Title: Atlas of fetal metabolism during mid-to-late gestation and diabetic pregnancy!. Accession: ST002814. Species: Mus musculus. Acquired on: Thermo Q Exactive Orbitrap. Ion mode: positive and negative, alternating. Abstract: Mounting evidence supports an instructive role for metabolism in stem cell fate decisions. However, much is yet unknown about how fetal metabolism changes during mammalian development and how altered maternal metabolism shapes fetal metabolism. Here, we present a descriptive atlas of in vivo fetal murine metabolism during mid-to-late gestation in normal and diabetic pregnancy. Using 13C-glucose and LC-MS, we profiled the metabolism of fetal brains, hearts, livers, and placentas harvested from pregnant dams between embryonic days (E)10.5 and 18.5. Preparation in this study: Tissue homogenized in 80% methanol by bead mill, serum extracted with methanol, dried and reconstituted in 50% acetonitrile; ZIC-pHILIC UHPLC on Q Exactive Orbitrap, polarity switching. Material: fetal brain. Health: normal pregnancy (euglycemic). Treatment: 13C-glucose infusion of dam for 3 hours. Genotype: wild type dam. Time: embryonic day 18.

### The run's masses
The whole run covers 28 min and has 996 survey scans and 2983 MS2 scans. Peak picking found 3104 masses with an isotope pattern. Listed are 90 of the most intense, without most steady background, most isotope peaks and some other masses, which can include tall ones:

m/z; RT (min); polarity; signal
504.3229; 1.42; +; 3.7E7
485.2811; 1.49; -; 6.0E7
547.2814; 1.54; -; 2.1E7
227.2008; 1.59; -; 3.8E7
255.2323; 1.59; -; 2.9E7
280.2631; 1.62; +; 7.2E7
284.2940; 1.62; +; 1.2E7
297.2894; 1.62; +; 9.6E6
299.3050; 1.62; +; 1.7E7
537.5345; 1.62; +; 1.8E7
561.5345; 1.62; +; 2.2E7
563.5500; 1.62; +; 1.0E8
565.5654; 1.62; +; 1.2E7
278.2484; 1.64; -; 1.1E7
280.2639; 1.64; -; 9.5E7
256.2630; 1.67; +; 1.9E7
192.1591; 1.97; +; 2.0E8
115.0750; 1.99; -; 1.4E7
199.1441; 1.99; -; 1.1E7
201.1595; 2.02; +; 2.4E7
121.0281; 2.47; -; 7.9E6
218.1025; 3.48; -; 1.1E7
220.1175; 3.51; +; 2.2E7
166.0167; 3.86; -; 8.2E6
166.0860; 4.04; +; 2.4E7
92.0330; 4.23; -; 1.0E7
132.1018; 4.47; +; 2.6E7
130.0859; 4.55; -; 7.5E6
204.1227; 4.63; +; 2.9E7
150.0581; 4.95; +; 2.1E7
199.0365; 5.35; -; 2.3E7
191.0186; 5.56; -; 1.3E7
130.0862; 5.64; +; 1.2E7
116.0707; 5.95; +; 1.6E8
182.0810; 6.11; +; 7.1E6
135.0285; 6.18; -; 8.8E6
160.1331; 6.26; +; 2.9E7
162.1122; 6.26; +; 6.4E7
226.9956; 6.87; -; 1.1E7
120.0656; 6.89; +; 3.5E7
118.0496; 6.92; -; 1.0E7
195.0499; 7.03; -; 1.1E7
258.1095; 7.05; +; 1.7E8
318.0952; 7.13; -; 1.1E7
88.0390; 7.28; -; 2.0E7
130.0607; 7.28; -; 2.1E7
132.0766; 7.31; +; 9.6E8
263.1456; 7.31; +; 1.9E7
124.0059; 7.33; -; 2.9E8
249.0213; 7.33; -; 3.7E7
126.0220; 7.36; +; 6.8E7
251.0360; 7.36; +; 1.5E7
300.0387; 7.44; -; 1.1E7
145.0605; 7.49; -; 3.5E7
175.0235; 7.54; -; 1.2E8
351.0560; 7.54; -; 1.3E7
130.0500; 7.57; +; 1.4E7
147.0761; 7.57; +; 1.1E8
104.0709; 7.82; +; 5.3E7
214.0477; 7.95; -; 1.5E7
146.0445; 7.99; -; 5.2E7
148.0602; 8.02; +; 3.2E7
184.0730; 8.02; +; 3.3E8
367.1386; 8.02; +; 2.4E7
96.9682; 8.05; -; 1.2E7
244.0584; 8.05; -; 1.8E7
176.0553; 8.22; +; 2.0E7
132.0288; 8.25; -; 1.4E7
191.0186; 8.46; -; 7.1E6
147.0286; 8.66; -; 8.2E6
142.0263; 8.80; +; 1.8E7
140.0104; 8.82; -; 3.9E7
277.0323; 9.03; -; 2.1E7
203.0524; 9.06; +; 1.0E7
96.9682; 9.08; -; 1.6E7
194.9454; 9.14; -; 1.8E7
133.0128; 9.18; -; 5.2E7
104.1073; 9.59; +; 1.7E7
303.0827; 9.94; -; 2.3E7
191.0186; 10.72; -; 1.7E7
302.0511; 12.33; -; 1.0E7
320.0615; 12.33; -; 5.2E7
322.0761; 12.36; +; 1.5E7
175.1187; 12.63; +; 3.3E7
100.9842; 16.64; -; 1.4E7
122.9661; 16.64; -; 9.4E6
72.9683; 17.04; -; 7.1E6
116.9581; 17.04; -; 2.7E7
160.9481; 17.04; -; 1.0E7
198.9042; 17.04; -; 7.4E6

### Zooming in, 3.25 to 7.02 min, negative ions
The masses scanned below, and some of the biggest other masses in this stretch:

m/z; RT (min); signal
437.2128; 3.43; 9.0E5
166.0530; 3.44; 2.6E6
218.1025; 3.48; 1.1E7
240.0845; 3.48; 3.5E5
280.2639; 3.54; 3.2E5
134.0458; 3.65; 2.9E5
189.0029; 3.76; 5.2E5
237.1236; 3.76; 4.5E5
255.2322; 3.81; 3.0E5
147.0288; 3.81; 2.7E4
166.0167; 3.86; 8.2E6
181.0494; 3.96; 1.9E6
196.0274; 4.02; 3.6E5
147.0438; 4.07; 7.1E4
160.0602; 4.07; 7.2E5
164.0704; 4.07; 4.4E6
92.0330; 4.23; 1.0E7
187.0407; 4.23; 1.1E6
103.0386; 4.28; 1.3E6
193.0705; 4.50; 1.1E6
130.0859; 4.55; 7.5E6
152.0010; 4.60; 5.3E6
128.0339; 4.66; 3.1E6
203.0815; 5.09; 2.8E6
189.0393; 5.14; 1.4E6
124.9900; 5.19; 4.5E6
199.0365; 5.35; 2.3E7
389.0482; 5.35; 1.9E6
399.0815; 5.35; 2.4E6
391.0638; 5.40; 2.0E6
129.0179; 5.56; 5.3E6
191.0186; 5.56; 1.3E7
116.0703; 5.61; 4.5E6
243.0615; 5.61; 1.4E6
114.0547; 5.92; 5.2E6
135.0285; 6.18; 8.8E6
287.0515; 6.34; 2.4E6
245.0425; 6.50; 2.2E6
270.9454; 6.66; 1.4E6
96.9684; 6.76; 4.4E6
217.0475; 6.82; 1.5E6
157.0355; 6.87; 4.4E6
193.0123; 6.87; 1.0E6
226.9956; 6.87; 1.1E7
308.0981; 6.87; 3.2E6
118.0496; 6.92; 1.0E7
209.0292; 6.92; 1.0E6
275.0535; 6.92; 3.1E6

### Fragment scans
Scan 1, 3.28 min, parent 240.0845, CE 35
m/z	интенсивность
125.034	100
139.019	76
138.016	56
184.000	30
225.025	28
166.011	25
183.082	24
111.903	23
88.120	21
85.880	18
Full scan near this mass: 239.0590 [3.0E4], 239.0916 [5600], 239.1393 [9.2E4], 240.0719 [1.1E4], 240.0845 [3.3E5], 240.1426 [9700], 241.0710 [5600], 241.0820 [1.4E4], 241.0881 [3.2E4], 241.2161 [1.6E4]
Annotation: Ion formula C9H15NNaO5-; adduct and structure open. Another ion of the same compound would help confirm this. Some main peaks are unassigned, so the spectrum may be mixed.

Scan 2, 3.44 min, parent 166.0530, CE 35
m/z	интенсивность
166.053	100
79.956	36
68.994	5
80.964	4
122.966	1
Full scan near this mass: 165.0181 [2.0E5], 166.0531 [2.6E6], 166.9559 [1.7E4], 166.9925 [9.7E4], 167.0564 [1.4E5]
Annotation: Reads as inorganic or metal-containing ion. A better scan would help confirm this.

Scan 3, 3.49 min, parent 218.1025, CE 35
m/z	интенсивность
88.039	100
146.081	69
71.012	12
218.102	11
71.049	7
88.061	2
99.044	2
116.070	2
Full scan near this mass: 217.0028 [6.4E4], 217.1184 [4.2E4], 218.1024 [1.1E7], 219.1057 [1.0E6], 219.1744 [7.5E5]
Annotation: Best structure, with high confidence: pantothenic acid, CC(C)(CO)C(O)C(=O)NCCC(=O)O (C9H17NO5, [M-H]-).

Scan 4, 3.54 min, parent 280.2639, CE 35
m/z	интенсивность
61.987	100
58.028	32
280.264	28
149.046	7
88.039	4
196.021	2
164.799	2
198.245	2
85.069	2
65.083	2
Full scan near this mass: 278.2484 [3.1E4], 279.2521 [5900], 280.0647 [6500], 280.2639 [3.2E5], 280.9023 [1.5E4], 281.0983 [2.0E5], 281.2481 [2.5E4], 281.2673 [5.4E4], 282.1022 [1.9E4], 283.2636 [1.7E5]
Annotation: Ion formula probably C18H34NO-. A better scan would help confirm this. Some main peaks are unassigned, so the spectrum may be mixed.

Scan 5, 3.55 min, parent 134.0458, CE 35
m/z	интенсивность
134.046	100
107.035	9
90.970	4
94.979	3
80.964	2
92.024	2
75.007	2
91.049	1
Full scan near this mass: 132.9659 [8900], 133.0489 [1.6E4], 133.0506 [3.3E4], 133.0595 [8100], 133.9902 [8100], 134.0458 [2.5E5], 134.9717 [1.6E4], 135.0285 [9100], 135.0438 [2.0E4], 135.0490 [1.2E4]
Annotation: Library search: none. No formula scored well. Neutral losses: HCN to 107.035. Small ions: 107.035 C3H7O4-.

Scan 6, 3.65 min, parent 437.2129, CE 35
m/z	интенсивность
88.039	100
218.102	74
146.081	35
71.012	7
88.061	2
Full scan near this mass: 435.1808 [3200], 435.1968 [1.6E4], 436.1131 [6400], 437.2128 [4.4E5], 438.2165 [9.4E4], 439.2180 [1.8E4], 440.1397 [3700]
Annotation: Comes out with scan 3, and together they fit one molecule, C9H17NO5, as [M-H]- there and [2M-H]- here. The ion is then C18H33N2O10-.

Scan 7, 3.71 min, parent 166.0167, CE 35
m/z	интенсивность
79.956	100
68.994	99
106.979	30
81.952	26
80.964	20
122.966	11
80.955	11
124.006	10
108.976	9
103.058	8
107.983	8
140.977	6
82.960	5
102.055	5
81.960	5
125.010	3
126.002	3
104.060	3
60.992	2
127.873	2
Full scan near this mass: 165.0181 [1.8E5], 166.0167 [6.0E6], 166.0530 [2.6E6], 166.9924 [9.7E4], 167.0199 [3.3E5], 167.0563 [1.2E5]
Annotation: Reads as inorganic or metal-containing ion.

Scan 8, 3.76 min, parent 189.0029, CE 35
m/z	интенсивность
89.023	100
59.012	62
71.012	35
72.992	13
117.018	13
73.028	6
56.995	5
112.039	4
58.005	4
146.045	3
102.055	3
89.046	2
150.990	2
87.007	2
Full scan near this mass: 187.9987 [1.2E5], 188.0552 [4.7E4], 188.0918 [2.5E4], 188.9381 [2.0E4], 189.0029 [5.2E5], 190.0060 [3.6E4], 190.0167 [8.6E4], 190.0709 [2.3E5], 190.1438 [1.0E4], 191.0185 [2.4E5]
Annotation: Ion formula probably C6H5O7-. A better scan would help confirm this.

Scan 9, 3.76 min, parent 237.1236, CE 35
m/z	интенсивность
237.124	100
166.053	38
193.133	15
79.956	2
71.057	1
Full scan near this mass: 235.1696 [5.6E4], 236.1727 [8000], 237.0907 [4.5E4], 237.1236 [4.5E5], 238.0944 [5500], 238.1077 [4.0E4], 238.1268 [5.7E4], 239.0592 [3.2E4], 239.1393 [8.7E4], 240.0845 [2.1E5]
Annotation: Ion formula probably C12H17N2O3-. A better scan would help confirm this.

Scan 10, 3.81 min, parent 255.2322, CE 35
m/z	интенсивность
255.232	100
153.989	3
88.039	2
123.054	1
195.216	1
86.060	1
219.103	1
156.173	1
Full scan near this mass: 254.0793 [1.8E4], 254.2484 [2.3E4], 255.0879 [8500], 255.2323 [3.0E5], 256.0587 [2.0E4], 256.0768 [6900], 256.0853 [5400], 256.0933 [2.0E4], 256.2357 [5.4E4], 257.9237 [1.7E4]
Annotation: Ion formula probably C16H31O2-.

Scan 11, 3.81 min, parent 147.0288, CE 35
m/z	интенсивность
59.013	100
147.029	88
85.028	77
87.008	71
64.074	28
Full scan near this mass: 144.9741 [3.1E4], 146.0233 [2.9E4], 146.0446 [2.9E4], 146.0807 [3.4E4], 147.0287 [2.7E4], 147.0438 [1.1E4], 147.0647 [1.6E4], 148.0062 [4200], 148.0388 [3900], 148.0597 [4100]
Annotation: Ion formula C5H7O5-; adduct and structure open. A better scan would help confirm this.

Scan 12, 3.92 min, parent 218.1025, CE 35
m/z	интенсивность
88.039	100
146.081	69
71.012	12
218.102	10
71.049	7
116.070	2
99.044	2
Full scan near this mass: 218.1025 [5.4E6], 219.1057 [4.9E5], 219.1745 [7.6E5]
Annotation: Best structure, with high confidence: pantothenic acid, CC(C)(CO)C(O)C(=O)NCCC(=O)O (C9H17NO5, [M-H]-).

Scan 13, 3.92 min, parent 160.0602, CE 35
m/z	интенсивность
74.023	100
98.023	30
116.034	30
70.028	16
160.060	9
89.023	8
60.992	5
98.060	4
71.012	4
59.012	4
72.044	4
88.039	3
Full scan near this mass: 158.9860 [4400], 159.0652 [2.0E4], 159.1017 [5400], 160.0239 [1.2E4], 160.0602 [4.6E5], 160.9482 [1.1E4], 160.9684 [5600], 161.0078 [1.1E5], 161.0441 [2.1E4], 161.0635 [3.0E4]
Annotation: [M-H]- of C6H11NO4, probably N-acetyl-threonine, CC(=O)NC(C(=O)O)C(C)O.

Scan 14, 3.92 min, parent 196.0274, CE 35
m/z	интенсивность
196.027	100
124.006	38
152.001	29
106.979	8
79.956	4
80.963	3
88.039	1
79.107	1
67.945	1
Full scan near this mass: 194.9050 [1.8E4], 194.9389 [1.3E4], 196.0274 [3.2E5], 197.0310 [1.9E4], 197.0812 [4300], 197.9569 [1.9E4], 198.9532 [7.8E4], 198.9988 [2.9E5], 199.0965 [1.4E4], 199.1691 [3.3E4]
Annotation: Likely formula C5H11NO5S ([M-H]-, ion C5H10NO5S-).

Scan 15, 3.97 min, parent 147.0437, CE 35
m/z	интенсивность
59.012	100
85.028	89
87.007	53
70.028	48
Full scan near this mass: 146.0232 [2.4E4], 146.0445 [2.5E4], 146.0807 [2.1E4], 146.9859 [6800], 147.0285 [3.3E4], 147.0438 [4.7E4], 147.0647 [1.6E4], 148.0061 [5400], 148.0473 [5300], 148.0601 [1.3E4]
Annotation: Ion formula probably C3H8N4OP-. Possibly formed in the source. The spectrum may be mixed.

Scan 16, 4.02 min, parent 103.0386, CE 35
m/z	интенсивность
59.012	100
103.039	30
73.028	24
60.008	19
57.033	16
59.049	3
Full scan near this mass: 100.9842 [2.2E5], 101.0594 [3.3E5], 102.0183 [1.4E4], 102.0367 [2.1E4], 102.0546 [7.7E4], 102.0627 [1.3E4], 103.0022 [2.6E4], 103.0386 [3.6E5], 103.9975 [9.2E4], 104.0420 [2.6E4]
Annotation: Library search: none. No formula scored well. Neutral losses: CH2O to 73.028, CH2O2 to 57.033.

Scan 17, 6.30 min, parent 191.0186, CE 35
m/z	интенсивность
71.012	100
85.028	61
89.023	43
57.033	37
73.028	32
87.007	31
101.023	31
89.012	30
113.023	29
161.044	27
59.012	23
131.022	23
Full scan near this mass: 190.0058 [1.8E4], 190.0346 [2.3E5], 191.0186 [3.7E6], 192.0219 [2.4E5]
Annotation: Ion formula probably C6H7O7-. A better scan would help confirm this. Some main peaks are unassigned, so the spectrum may be mixed.

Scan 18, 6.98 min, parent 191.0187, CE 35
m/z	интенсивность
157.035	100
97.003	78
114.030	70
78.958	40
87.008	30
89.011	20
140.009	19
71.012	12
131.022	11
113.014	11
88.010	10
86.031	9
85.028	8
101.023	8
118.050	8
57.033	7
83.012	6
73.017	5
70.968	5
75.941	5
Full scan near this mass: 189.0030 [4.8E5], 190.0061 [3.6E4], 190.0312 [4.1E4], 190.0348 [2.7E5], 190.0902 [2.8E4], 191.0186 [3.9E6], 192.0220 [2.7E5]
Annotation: Ion formula C6H7O7-; adduct and structure open. A better scan would help confirm this. Some main peaks are unassigned, so the spectrum may be mixed.

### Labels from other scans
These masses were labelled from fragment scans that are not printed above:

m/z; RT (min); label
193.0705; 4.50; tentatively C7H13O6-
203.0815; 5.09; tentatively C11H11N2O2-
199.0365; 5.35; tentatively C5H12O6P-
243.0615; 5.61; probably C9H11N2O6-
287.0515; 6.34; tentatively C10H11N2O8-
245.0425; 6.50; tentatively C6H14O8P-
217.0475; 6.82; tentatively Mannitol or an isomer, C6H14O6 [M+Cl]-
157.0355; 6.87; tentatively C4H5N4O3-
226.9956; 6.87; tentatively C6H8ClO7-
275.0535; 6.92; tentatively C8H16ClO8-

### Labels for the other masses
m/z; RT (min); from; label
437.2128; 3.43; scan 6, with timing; probably [2M-H]- of the molecule that gives 218.1025 (likely pantothenic acid)
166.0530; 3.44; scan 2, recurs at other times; probably an inorganic or metal-containing ion (perhaps background, or a peak's tail)
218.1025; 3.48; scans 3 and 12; likely pantothenic acid, C9H17NO5 [M-H]-
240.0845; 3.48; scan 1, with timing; probably [M+Na-2H]- of the molecule that gives 218.1025 (likely pantothenic acid)
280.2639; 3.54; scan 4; tentatively C18H34NO- (the spectrum may be mixed)
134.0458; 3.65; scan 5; not assigned
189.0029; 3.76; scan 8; tentatively C6H5O7-
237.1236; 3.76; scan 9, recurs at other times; tentatively C12H17N2O3- (perhaps background, or a peak's tail)
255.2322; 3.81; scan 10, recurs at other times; tentatively C16H31O2- (perhaps background, or a peak's tail)
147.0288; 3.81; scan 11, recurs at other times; probably C5H7O5- (perhaps background, or a peak's tail)
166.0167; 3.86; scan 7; probably an inorganic or metal-containing ion
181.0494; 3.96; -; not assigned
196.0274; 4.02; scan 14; probably C5H11NO5S [M-H]-
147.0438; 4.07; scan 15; tentatively C3H8N4OP- (the spectrum may be mixed)
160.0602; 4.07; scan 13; likely N-acetyl-threonine, C6H11NO4 [M-H]-
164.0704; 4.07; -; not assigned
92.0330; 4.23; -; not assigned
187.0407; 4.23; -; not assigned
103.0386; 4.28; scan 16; not assigned
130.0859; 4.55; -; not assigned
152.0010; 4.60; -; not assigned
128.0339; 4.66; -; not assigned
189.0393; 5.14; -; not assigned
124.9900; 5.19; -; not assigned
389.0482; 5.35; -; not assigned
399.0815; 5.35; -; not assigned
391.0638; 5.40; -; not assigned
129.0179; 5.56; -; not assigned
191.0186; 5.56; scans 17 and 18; tentatively C6H7O7- (the spectrum may be mixed)
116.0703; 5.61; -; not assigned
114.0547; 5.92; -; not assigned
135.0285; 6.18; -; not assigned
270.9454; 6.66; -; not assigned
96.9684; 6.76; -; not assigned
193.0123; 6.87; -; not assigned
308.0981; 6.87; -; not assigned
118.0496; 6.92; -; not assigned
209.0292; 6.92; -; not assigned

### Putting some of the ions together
- At 3.48 min, 3 masses probably come from one molecule, likely pantothenic acid (C9H17NO5): 218.1025 [M-H]-, 240.0845 [M+Na-2H]- and 437.2128 [2M-H]-.